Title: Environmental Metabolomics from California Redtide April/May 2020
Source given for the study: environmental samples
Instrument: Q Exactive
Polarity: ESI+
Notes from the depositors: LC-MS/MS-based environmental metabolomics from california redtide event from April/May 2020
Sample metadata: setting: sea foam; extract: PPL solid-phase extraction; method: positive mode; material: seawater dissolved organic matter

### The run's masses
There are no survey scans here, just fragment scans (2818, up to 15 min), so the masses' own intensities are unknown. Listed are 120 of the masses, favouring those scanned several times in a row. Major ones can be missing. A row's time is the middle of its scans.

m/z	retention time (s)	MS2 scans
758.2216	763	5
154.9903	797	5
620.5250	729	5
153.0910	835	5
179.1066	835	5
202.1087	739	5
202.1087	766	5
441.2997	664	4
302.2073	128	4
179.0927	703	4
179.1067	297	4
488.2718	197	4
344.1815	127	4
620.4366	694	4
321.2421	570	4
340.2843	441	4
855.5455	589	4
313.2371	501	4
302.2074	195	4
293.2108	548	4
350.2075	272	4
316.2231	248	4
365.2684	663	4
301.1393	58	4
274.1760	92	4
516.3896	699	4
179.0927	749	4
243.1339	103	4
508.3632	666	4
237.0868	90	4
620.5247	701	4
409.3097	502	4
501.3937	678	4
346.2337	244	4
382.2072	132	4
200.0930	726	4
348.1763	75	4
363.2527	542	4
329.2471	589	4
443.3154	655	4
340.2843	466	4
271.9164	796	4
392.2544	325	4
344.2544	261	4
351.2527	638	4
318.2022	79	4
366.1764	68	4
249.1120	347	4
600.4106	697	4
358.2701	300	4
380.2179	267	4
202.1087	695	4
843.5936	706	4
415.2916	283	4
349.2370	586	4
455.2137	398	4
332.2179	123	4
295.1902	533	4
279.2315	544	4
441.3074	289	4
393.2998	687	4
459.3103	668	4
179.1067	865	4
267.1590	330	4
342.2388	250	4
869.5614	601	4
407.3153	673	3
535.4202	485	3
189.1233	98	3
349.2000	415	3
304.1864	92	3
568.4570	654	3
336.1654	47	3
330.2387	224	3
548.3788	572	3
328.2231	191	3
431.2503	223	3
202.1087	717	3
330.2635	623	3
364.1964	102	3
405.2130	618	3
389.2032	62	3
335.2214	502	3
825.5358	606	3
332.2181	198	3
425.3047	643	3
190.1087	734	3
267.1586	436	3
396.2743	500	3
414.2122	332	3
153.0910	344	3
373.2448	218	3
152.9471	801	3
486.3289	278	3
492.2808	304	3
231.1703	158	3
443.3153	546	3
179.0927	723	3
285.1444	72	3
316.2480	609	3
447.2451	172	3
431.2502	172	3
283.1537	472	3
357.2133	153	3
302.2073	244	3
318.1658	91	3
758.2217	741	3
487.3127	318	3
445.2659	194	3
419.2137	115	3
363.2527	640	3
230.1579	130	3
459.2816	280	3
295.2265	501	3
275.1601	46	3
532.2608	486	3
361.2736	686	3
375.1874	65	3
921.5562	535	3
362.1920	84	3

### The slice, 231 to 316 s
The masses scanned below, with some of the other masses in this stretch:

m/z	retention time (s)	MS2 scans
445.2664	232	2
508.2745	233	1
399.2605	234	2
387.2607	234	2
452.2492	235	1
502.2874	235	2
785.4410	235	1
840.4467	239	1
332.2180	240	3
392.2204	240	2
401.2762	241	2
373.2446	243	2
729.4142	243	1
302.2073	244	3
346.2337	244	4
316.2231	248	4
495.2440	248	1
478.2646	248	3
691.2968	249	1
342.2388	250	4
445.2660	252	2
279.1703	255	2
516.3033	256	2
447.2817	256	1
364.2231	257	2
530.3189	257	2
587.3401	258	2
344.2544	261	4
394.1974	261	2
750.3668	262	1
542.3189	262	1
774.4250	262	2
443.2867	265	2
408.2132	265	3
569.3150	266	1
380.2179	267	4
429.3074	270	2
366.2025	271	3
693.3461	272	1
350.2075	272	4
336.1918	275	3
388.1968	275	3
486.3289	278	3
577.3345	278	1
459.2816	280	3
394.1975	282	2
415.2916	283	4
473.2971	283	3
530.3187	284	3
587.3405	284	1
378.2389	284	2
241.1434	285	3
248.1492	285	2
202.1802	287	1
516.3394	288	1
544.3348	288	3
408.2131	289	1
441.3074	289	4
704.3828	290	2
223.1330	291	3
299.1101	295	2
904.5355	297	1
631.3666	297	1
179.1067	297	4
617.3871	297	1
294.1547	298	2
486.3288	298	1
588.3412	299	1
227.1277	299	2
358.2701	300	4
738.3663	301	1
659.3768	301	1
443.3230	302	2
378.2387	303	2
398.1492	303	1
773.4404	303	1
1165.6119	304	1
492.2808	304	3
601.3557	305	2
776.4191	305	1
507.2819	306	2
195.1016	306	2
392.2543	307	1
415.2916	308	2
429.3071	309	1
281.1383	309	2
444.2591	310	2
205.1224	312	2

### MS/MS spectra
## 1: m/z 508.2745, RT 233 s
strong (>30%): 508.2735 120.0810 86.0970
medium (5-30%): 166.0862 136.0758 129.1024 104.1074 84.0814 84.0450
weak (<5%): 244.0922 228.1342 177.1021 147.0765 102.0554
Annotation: Small ions: 147.0765 C5H11N2O3+, 136.0758 C8H10NO+, 129.1024 C6H13N2O+, 120.0810 C8H10N+, 104.1074 C5H14NO+, 102.0554 C4H8NO2+, 86.0970 C5H12N+, 84.0814 C5H10N+, 84.0450 C4H6NO+.

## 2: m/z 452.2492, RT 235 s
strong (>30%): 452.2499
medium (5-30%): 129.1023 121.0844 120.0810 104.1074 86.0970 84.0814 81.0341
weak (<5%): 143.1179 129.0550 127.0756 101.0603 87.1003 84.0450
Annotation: Small ions: 143.1179 C7H15N2O+, 129.1023 C6H13N2O+, 129.0550 C6H9O3+, 127.0756 C7H11O2+, 120.0810 C8H10N+, 104.1074 C5H14NO+, 101.0603 C5H9O2+, 86.0970 C5H12N+, 84.0814 C5H10N+, 84.0450 C4H6NO+, 81.0341 C5H5O+.

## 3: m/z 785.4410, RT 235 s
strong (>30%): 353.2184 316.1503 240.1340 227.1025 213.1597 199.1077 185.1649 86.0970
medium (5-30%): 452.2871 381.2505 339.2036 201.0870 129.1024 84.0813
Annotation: Small ions: 129.1024 C6H13N2O+, 86.0970 C5H12N+, 84.0813 C5H10N+.

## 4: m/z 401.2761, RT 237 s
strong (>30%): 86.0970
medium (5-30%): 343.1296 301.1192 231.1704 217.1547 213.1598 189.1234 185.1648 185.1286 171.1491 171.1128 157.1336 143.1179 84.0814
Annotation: Likely formula C19H36N4O5 ([M+H]+, ion C19H37N4O5+).
Annotated peaks: m/z 231.1704 C11H23N2O3+ | m/z 217.1547 C10H21N2O3+ | m/z 213.1598 C11H21N2O2+ | m/z 189.1234 C8H17N2O3+ | m/z 185.1648 C10H21N2O+ | m/z 185.1286 C9H17N2O2+ | m/z 171.1491 C9H19N2O+ | m/z 171.1128 C8H15N2O2+ | m/z 157.1336 C8H17N2O+ | m/z 143.1179 C7H15N2O+ | m/z 86.0970 C5H12N+ | m/z 84.0814 C5H10N+

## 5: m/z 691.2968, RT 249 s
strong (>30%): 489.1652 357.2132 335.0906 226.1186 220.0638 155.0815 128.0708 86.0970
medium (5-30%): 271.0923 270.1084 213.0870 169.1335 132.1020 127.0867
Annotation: Small ions: 169.1335 C9H17N2O+, 155.0815 C7H11N2O2+, 132.1020 C6H14NO2+, 128.0708 C6H10NO2+, 127.0867 C6H11N2O+, 86.0970 C5H12N+.

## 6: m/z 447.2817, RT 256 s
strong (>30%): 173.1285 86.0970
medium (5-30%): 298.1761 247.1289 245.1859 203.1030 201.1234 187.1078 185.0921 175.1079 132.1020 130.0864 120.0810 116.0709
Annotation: Likely formula C20H38N4O7 ([M+H]+, ion C20H39N4O7+). This scan alone may not settle the call.
Annotated peaks: m/z 298.1761 C14H24N3O4+ | m/z 247.1289 C10H19N2O5+ | m/z 245.1859 C12H25N2O3+ | m/z 203.1030 C8H15N2O4+ | m/z 201.1234 C9H17N2O3+ | m/z 187.1078 C8H15N2O3+ | m/z 185.0921 C8H13N2O3+ | m/z 175.1079 C7H15N2O3+ | m/z 173.1285 C8H17N2O2+ | m/z 132.1020 C6H14NO2+ | m/z 130.0864 C6H12NO2+ | m/z 120.0810 C8H10N+ | m/z 116.0709 C5H10NO2+ | m/z 86.0970 C5H12N+

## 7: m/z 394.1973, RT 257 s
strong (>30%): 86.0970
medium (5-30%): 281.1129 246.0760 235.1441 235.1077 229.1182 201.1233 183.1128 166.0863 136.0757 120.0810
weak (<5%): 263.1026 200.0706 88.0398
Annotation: Likely formula C19H27N3O6 ([M+H]+, ion C19H28N3O6+).
Annotated peaks: m/z 281.1129 C13H17N2O5+ | m/z 263.1026 C13H15N2O4+ | m/z 246.0760 C13H12NO4+ | m/z 235.1441 C13H19N2O2+ | m/z 235.1077 C12H15N2O3+ | m/z 229.1182 C10H17N2O4+ | m/z 201.1233 C9H17N2O3+ | m/z 200.0706 C12H10NO2+ | m/z 183.1128 C9H15N2O2+ | m/z 166.0863 C9H12NO2+ | m/z 136.0757 C8H10NO+ | m/z 120.0810 C8H10N+ | m/z 88.0398 C3H6NO2+ | m/z 86.0970 C5H12N+

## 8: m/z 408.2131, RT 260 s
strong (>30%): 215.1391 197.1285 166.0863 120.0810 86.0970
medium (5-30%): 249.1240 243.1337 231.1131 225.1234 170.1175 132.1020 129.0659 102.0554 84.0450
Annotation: [M+H]+ of C20H29N3O6; a weak lead is Glu-Ile-Phe, CCC(C)C(NC(=O)C(N)CCC(=O)O)C(=O)NC(Cc1ccccc1)C(=O)O or something close to it. Class: Polypeptides.
Annotated peaks: m/z 249.1240 C13H17N2O3+ | m/z 243.1337 C11H19N2O4+ | m/z 231.1131 C13H15N2O2+ | m/z 225.1234 C11H17N2O3+ | m/z 215.1391 C10H19N2O3+ | m/z 197.1285 C10H17N2O2+ | m/z 170.1175 C9H16NO2+ | m/z 166.0863 C9H12NO2+ | m/z 132.1020 C6H14NO2+ | m/z 129.0659 C5H9N2O2+ | m/z 120.0810 C8H10N+ | m/z 102.0554 C4H8NO2+ | m/z 86.0970 C5H12N+ | m/z 84.0450 C4H6NO+

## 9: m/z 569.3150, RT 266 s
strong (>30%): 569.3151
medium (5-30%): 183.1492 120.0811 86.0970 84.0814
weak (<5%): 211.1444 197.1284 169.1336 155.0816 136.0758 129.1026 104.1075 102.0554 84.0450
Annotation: Small ions: 169.1336 C9H17N2O+, 155.0816 C7H11N2O2+, 136.0758 C8H10NO+, 129.1026 C6H13N2O+, 120.0811 C8H10N+, 104.1075 C5H14NO+, 102.0554 C4H8NO2+, 86.0970 C5H12N+, 84.0814 C5H10N+, 84.0450 C4H6NO+. Candidate ion formulas, none certain: C31H45N4O4S+, score 0.15.

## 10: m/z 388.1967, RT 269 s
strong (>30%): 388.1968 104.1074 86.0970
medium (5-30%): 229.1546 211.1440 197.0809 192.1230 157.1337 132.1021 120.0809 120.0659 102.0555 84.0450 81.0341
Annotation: Candidate ion formulas, none certain: C18H30NO8+, score 0.61. Assuming C18H30NO8+: assigned product ions: 197.0809 C10H13O4+, 192.1230 C8H18NO4+, 81.0341 C5H5O+.

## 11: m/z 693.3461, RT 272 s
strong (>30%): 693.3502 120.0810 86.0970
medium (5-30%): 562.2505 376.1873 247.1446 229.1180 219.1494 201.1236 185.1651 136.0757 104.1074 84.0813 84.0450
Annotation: Small ions: 136.0757 C8H10NO+, 120.0810 C8H10N+, 104.1074 C5H14NO+, 86.0970 C5H12N+, 84.0813 C5H10N+, 84.0450 C4H6NO+.

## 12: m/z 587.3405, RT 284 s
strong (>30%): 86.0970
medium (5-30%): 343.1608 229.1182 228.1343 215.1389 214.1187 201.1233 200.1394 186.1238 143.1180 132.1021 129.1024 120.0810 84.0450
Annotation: Best ion formula, uncertain: C26H47N6O9+. The call may need more than this one scan.
Annotated peaks: m/z 343.1608 C14H23N4O6+ | m/z 229.1182 C10H17N2O4+ | m/z 228.1343 C10H18N3O3+ | m/z 215.1389 C10H19N2O3+ | m/z 214.1187 C9H16N3O3+ | m/z 201.1233 C9H17N2O3+ | m/z 200.1394 C9H18N3O2+ | m/z 186.1238 C8H16N3O2+ | m/z 143.1180 C7H15N2O+ | m/z 132.1021 C6H14NO2+ | m/z 129.1024 C6H13N2O+ | m/z 120.0810 C8H10N+ | m/z 86.0970 C5H12N+ | m/z 84.0450 C4H6NO+

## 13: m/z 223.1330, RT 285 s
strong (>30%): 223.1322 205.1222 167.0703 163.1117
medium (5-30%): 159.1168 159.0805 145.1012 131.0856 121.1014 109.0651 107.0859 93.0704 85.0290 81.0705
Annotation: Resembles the [M+H-H2O]+ spectrum of 2-(6-hydroxy-6-methyloctyl)-2H-furan-5-one (CCC(C)(O)CCCCCC1C=CC(=O)O1, m/z 209.1536); the precursor differs by +O -H2. Ion formula C13H19O3+. The formula is firmer than the structure.
Annotated peaks: m/z 223.1322 C13H19O3+ (precursor) | m/z 205.1222 C13H17O2+ loss of H2O | m/z 167.0703 C9H11O3+ loss of C4H8 | m/z 163.1117 C11H15O+ loss of C2H4O2 | m/z 159.0805 C11H11O+ | m/z 109.0651 C7H9O+ | m/z 107.0859 C8H11+ | m/z 93.0704 C7H9+ | m/z 81.0705 C6H9+

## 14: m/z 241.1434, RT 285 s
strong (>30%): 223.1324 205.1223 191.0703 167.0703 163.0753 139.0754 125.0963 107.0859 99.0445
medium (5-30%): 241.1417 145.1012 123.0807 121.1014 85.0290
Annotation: Likely formula C13H20O4 ([M+H]+, ion C13H21O4+).
Annotated peaks: m/z 241.1417 C13H21O4+ (precursor) | m/z 223.1324 C13H19O3+ loss of H2O | m/z 205.1223 C13H17O2+ loss of 2 H2O | m/z 167.0703 C9H11O3+ loss of C4H10O | m/z 163.0753 C10H11O2+ | m/z 139.0754 C8H11O2+ | m/z 125.0963 C8H13O+ | m/z 107.0859 C8H11+ | m/z 99.0445 C5H7O2+ | m/z 85.0290 C4H5O2+

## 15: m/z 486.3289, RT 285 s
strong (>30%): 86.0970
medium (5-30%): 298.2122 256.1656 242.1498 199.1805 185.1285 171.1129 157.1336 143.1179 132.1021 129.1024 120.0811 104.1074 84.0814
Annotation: Likely formula C23H43N5O6 ([M+H]+, ion C23H44N5O6+).
Annotated peaks: m/z 298.2122 C15H28N3O3+ | m/z 256.1656 C12H22N3O3+ | m/z 242.1498 C11H20N3O3+ | m/z 199.1805 C11H23N2O+ | m/z 185.1285 C9H17N2O2+ | m/z 171.1129 C8H15N2O2+ | m/z 157.1336 C8H17N2O+ | m/z 143.1179 C7H15N2O+ | m/z 132.1021 C6H14NO2+ | m/z 129.1024 C6H13N2O+ | m/z 120.0811 C8H10N+ | m/z 104.1074 C5H14NO+ | m/z 86.0970 C5H12N+ | m/z 84.0814 C5H10N+

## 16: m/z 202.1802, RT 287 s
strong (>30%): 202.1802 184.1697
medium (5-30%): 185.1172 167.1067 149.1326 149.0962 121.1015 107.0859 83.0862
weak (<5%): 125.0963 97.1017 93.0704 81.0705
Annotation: [M+H]+ of C11H23NO2; a weak lead is 11-aminoundecanoicacid, NCCCCCCCCCCC(=O)O or something close to it.
Annotated peaks: m/z 202.1802 C11H24NO2+ (precursor) | m/z 184.1697 C11H22NO+ loss of H2O | m/z 149.1326 C11H17+ loss of 2 H2O + NH3 | m/z 125.0963 C8H13O+ | m/z 107.0859 C8H11+ | m/z 83.0862 C6H11+ | m/z 81.0705 C6H9+

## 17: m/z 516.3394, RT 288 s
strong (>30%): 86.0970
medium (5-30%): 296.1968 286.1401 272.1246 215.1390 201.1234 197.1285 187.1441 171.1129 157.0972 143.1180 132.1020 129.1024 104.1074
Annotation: Best ion formula, uncertain: C24H46N5O7+. The call may need more than this one scan.
Annotated peaks: m/z 296.1968 C15H26N3O3+ | m/z 286.1401 C12H20N3O5+ | m/z 272.1246 C11H18N3O5+ | m/z 215.1390 C10H19N2O3+ | m/z 201.1234 C9H17N2O3+ | m/z 197.1285 C10H17N2O2+ | m/z 187.1441 C9H19N2O2+ | m/z 171.1129 C8H15N2O2+ | m/z 157.0972 C7H13N2O2+ | m/z 143.1180 C7H15N2O+ | m/z 132.1020 C6H14NO2+ | m/z 129.1024 C6H13N2O+ | m/z 104.1074 C5H14NO+ | m/z 86.0970 C5H12N+

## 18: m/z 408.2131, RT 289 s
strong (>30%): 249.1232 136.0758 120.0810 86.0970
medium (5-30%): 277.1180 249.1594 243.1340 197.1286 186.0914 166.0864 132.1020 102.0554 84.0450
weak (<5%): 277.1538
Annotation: Likely formula C20H29N3O6 ([M+H]+, ion C20H30N3O6+). Class: Polypeptides.
Annotated peaks: m/z 277.1180 C14H17N2O4+ | m/z 249.1594 C14H21N2O2+ | m/z 249.1232 C13H17N2O3+ | m/z 243.1340 C11H19N2O4+ | m/z 197.1286 C10H17N2O2+ | m/z 186.0914 C12H12NO+ | m/z 166.0864 C9H12NO2+ | m/z 136.0758 C8H10NO+ | m/z 132.1020 C6H14NO2+ | m/z 120.0810 C8H10N+ | m/z 102.0554 C4H8NO2+ | m/z 86.0970 C5H12N+ | m/z 84.0450 C4H6NO+
Chance of each structure for C20H29N3O6 [M+H]+: Glu-Leu-Phe, CC(C)CC(NC(=O)C(N)CCC(=O)O)C(=O)NC(Cc1ccccc1)C(=O)O (0.08) | Glu-Ile-Phe, CCC(C)C(NC(=O)C(N)CCC(=O)O)C(=O)NC(Cc1ccccc1)C(=O)O (0.03) | not listed (0.89)

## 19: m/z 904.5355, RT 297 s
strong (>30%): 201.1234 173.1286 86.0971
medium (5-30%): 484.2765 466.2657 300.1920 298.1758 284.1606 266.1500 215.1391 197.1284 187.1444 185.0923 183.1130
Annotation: Small ions: 173.1286 C8H17N2O2+, 86.0971 C5H12N+.

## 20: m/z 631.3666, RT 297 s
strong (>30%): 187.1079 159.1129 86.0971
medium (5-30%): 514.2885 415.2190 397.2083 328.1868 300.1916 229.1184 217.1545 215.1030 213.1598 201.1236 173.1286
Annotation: Likely formula C28H50N6O10 ([M+H]+, ion C28H51N6O10+). This scan alone may not settle the call.
Annotated peaks: m/z 514.2885 C23H40N5O8+ | m/z 415.2190 C18H31N4O7+ | m/z 328.1868 C15H26N3O5+ | m/z 300.1916 C14H26N3O4+ | m/z 229.1184 C10H17N2O4+ | m/z 217.1545 C10H21N2O3+ | m/z 215.1030 C9H15N2O4+ | m/z 213.1598 C11H21N2O2+ | m/z 201.1236 C9H17N2O3+ | m/z 187.1079 C8H15N2O3+ | m/z 173.1286 C8H17N2O2+ | m/z 159.1129 C7H15N2O2+ | m/z 86.0971 C5H12N+

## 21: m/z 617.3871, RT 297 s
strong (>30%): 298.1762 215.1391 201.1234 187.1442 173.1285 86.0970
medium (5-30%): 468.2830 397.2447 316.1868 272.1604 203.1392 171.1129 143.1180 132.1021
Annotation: Best ion formula, uncertain: C28H53N6O9+. The call may need more than this one scan.
Annotated peaks: m/z 468.2830 C22H38N5O6+ | m/z 316.1868 C14H26N3O5+ | m/z 298.1762 C14H24N3O4+ | m/z 272.1604 C12H22N3O4+ | m/z 215.1391 C10H19N2O3+ | m/z 203.1392 C9H19N2O3+ | m/z 201.1234 C9H17N2O3+ | m/z 187.1442 C9H19N2O2+ | m/z 173.1285 C8H17N2O2+ | m/z 171.1129 C8H15N2O2+ | m/z 143.1180 C7H15N2O+ | m/z 132.1021 C6H14NO2+ | m/z 86.0970 C5H12N+
Chance of each structure for C28H52N6O9 [M+H]+: CCC(=O)NCCCCCN(O)C(=O)CCC(=O)NCCCCCN(O)C(=O)CCC(=O)NCCCCCN(O)C(C)=O (0.36) | not listed (0.64)

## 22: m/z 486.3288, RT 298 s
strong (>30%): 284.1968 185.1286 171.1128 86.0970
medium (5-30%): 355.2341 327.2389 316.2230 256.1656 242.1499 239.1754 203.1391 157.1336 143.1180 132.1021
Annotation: Likely formula C23H43N5O6 ([M+H]+, ion C23H44N5O6+).
Annotated peaks: m/z 355.2341 C17H31N4O4+ | m/z 327.2389 C16H31N4O3+ | m/z 316.2230 C15H30N3O4+ | m/z 284.1968 C14H26N3O3+ | m/z 256.1656 C12H22N3O3+ | m/z 242.1499 C11H20N3O3+ | m/z 239.1754 C13H23N2O2+ | m/z 203.1391 C9H19N2O3+ | m/z 185.1286 C9H17N2O2+ | m/z 171.1128 C8H15N2O2+ | m/z 157.1336 C8H17N2O+ | m/z 143.1180 C7H15N2O+ | m/z 132.1021 C6H14NO2+ | m/z 86.0970 C5H12N+

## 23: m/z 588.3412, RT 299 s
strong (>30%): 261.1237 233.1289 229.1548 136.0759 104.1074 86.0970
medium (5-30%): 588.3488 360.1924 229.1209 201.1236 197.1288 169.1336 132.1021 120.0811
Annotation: Small ions: 169.1336 C9H17N2O+, 136.0759 C8H10NO+, 132.1021 C6H14NO2+, 120.0811 C8H10N+, 104.1074 C5H14NO+, 86.0970 C5H12N+.

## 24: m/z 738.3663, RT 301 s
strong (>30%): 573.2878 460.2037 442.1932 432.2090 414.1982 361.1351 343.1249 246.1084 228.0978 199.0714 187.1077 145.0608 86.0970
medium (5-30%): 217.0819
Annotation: Small ions: 145.0608 C5H9N2O3+, 86.0970 C5H12N+.

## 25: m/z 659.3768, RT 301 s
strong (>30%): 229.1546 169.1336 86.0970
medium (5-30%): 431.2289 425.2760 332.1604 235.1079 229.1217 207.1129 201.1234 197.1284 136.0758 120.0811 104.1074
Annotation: Likely formula C33H50N6O8 ([M+H]+, ion C33H51N6O8+).
Annotated peaks: m/z 431.2289 C22H31N4O5+ | m/z 425.2760 C21H37N4O5+ | m/z 332.1604 C17H22N3O4+ | m/z 235.1079 C12H15N2O3+ | m/z 229.1546 C11H21N2O3+ | m/z 207.1129 C11H15N2O2+ | m/z 201.1234 C9H17N2O3+ | m/z 197.1284 C10H17N2O2+ | m/z 169.1336 C9H17N2O+ | m/z 136.0758 C8H10NO+ | m/z 120.0811 C8H10N+ | m/z 104.1074 C5H14NO+ | m/z 86.0970 C5H12N+

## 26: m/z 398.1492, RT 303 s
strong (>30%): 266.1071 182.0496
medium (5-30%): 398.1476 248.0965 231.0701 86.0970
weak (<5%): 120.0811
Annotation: Tentatively 2-Methylthioribosyl-trans-zeatin, CSc1nc(NCC=C(C)CO)c2ncn(C3OC(CO)C(O)C3O)c2n1 (C16H23N5O5S, [M+H]+).
Annotated peaks: m/z 398.1476 C16H24N5O5S+ (precursor) | m/z 266.1071 C11H16N5OS+ | m/z 248.0965 C11H14N5S+ | m/z 231.0701 C11H11N4S+ | m/z 182.0496 C6H8N5S+ | m/z 86.0970 C5H12N+
Chance of each structure for C16H23N5O5S [M+H]+: 2-Methylthioribosyl-trans-zeatin, CSc1nc(NCC=C(C)CO)c2ncn(C3OC(CO)C(O)C3O)c2n1 (0.69) | not listed (0.31)

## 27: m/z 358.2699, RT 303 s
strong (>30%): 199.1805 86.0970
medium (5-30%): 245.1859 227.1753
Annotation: Likely formula C18H35N3O4 ([M+H]+, ion C18H36N3O4+).
Annotated peaks: m/z 245.1859 C12H25N2O3+ | m/z 227.1753 C12H23N2O2+ | m/z 199.1805 C11H23N2O+ | m/z 86.0970 C5H12N+
Chance of each structure for C18H35N3O4 [M+H]+: Leu-leu-leu, CC(C)CC(N)C(=O)NC(CC(C)C)C(=O)NC(CC(C)C)C(=O)O (0.15) | Ile-Ile-Ile, CCC(C)C(N)C(=O)NC(C(=O)NC(C(=O)O)C(C)CC)C(C)CC (0.04) | not listed (0.81)

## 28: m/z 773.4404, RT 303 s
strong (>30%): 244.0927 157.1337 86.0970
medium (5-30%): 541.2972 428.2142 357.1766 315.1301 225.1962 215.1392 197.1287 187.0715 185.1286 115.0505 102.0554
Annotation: Small ions: 157.1337 C8H17N2O+, 115.0505 C4H7N2O2+, 102.0554 C4H8NO2+, 86.0970 C5H12N+.

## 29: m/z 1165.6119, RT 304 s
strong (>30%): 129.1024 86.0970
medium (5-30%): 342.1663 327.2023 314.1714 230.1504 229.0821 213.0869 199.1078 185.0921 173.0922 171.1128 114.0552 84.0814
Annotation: Small ions: 173.0922 C7H13N2O3+, 171.1128 C8H15N2O2+, 129.1024 C6H13N2O+, 114.0552 C5H8NO2+, 86.0970 C5H12N+, 84.0814 C5H10N+.

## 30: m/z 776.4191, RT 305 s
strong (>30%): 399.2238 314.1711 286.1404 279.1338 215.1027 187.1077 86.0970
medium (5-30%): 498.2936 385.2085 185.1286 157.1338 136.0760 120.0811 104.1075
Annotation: Small ions: 157.1338 C8H17N2O+, 136.0760 C8H10NO+, 120.0811 C8H10N+, 104.1075 C5H14NO+, 86.0970 C5H12N+.

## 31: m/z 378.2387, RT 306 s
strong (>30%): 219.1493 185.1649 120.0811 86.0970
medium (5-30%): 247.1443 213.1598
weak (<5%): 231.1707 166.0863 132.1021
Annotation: [M+H]+ of C20H31N3O4; a weak lead is Ile-Val-Phe, CCC(C)C(N)C(=O)NC(C(=O)NC(Cc1ccccc1)C(=O)O)C(C)C or something close to it.
Annotated peaks: m/z 247.1443 C14H19N2O2+ | m/z 219.1493 C13H19N2O+ | m/z 213.1598 C11H21N2O2+ | m/z 185.1649 C10H21N2O+ | m/z 166.0863 C9H12NO2+ | m/z 120.0811 C8H10N+ | m/z 86.0970 C5H12N+
Chance of each structure for C20H31N3O4 [M+H]+: Ile-Val-Phe, CCC(C)C(N)C(=O)NC(C(=O)NC(Cc1ccccc1)C(=O)O)C(C)C (0.12) | Leu-Val-Phe, CC(C)CC(N)C(=O)NC(C(=O)NC(Cc1ccccc1)C(=O)O)C(C)C (0.10) | Val-Leu-Phe, CC(C)CC(NC(=O)C(N)C(C)C)C(=O)NC(Cc1ccccc1)C(=O)O (0.07) | Val-Ile-Phe, CCC(C)C(NC(=O)C(N)C(C)C)C(=O)NC(Cc1ccccc1)C(=O)O (0.06) | not listed (0.65)

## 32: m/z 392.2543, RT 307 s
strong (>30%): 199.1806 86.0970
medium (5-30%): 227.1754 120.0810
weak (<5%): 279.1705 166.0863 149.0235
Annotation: [M+H]+ of C21H33N3O4; a weak lead is Leu-Leu-Phe, CC(C)CC(N)C(=O)NC(CC(C)C)C(=O)NC(Cc1ccccc1)C(=O)O or something close to it.
Annotated peaks: m/z 227.1754 C12H23N2O2+ | m/z 199.1806 C11H23N2O+ | m/z 120.0810 C8H10N+ | m/z 86.0970 C5H12N+
Chance of each structure for C21H33N3O4 [M+H]+: Leu-Leu-Phe, CC(C)CC(N)C(=O)NC(CC(C)C)C(=O)NC(Cc1ccccc1)C(=O)O (0.21) | Ile-Leu-Phe, CCC(C)C(N)C(=O)NC(CC(C)C)C(=O)NC(Cc1ccccc1)C(=O)O (0.05) | Leu-Ile-Phe, CCC(C)C(NC(=O)C(N)CC(C)C)C(=O)NC(Cc1ccccc1)C(=O)O (0.05) | Ile-Ile-Phe, CCC(C)C(N)C(=O)NC(C(=O)NC(Cc1ccccc1)C(=O)O)C(C)CC (0.04) | not listed (0.65)

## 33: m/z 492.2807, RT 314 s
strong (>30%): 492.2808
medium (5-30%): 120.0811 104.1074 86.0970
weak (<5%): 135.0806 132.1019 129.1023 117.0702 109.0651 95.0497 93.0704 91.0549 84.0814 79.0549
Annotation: Small ions: 135.0806 C9H11O+, 132.1019 C6H14NO2+, 129.1023 C6H13N2O+, 120.0811 C8H10N+, 117.0702 C9H9+, 109.0651 C7H9O+, 104.1074 C5H14NO+, 95.0497 C6H7O+, 93.0704 C7H9+, 91.0549 C7H7+, 86.0970 C5H12N+, 84.0814 C5H10N+, 79.0549 C6H7+.

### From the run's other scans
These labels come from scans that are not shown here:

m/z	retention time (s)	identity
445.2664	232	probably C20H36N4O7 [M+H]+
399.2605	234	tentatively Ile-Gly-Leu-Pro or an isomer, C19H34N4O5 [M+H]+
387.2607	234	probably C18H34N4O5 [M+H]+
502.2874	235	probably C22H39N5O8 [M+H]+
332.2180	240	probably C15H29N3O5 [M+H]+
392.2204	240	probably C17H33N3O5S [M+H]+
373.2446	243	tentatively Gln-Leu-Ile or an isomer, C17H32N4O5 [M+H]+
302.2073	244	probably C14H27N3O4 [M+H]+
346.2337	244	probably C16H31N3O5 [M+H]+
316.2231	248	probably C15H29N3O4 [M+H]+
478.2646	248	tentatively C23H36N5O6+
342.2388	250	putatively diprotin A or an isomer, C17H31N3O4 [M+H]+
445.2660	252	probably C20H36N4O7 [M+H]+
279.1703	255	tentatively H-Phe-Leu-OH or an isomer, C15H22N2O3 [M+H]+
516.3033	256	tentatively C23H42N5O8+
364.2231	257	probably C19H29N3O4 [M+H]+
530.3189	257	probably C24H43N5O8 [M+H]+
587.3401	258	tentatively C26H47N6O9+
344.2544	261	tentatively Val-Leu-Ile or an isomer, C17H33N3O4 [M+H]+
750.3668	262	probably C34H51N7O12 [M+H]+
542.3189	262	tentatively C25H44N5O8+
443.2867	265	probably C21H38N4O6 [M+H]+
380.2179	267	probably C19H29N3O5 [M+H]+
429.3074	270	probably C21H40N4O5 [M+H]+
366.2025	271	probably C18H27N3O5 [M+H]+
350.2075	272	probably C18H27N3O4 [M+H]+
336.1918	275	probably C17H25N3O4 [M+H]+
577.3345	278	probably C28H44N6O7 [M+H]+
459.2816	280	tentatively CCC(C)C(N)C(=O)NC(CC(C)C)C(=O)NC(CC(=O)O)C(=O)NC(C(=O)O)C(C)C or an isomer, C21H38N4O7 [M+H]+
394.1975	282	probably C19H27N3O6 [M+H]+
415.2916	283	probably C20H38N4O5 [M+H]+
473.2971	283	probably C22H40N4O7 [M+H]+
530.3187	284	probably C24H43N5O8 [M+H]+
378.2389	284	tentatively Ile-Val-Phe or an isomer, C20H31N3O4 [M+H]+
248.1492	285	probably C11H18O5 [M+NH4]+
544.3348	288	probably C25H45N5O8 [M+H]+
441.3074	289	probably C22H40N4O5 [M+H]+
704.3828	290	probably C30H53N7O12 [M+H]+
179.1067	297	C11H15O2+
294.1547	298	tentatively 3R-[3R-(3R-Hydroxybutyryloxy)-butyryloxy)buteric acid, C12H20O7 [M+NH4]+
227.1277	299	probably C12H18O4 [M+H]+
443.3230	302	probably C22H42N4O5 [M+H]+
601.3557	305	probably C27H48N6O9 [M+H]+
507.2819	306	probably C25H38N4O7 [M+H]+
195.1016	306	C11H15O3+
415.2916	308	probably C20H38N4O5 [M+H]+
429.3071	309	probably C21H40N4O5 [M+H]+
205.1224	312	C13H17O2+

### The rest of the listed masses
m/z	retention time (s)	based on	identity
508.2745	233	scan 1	not assigned
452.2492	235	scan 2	not assigned
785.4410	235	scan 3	not assigned
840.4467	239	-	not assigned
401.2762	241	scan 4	probably C19H36N4O5 [M+H]+
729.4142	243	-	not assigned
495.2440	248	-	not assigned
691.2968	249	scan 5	not assigned
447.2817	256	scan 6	probably C20H38N4O7 [M+H]+
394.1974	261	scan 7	probably C19H27N3O6 [M+H]+
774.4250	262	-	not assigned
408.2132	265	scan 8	tentatively Glu-Ile-Phe or an isomer, C20H29N3O6 [M+H]+
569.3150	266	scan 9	not assigned
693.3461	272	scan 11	not assigned
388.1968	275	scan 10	not assigned
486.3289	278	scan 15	probably C23H43N5O6 [M+H]+
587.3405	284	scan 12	tentatively C26H47N6O9+
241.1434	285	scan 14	probably C13H20O4 [M+H]+
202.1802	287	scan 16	tentatively 11-aminoundecanoicacid or an isomer, C11H23NO2 [M+H]+, usually a lab contaminant
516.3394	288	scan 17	tentatively C24H46N5O7+
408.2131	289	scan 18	probably C20H29N3O6 [M+H]+
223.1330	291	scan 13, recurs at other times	C13H19O3+ (perhaps background, or a peak's tail)
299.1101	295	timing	probably [M+Na]+ of the molecule that gives 294.1547 (C12H20O7)
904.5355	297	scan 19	not assigned
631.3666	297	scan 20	probably C28H50N6O10 [M+H]+
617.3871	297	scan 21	tentatively C28H53N6O9+
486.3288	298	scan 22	probably C23H43N5O6 [M+H]+
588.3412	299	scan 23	not assigned
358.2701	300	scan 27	probably C18H35N3O4 [M+H]+
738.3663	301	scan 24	not assigned
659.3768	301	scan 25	probably C33H50N6O8 [M+H]+
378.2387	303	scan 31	tentatively Ile-Val-Phe or an isomer, C20H31N3O4 [M+H]+
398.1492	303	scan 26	tentatively 2-Methylthioribosyl-trans-zeatin, C16H23N5O5S [M+H]+
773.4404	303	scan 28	not assigned
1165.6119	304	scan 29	not assigned
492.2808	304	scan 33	not assigned
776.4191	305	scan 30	not assigned
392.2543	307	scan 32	tentatively Leu-Leu-Phe or an isomer, C21H33N3O4 [M+H]+
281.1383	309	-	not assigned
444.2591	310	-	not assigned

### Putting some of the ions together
- At 298 s, 2 masses probably come from one molecule, tentatively 3R-[3R-(3R-Hydroxybutyryloxy)-butyryloxy)buteric acid (C12H20O7): 294.1547 [M+NH4]+ and 299.1101 [M+Na]+.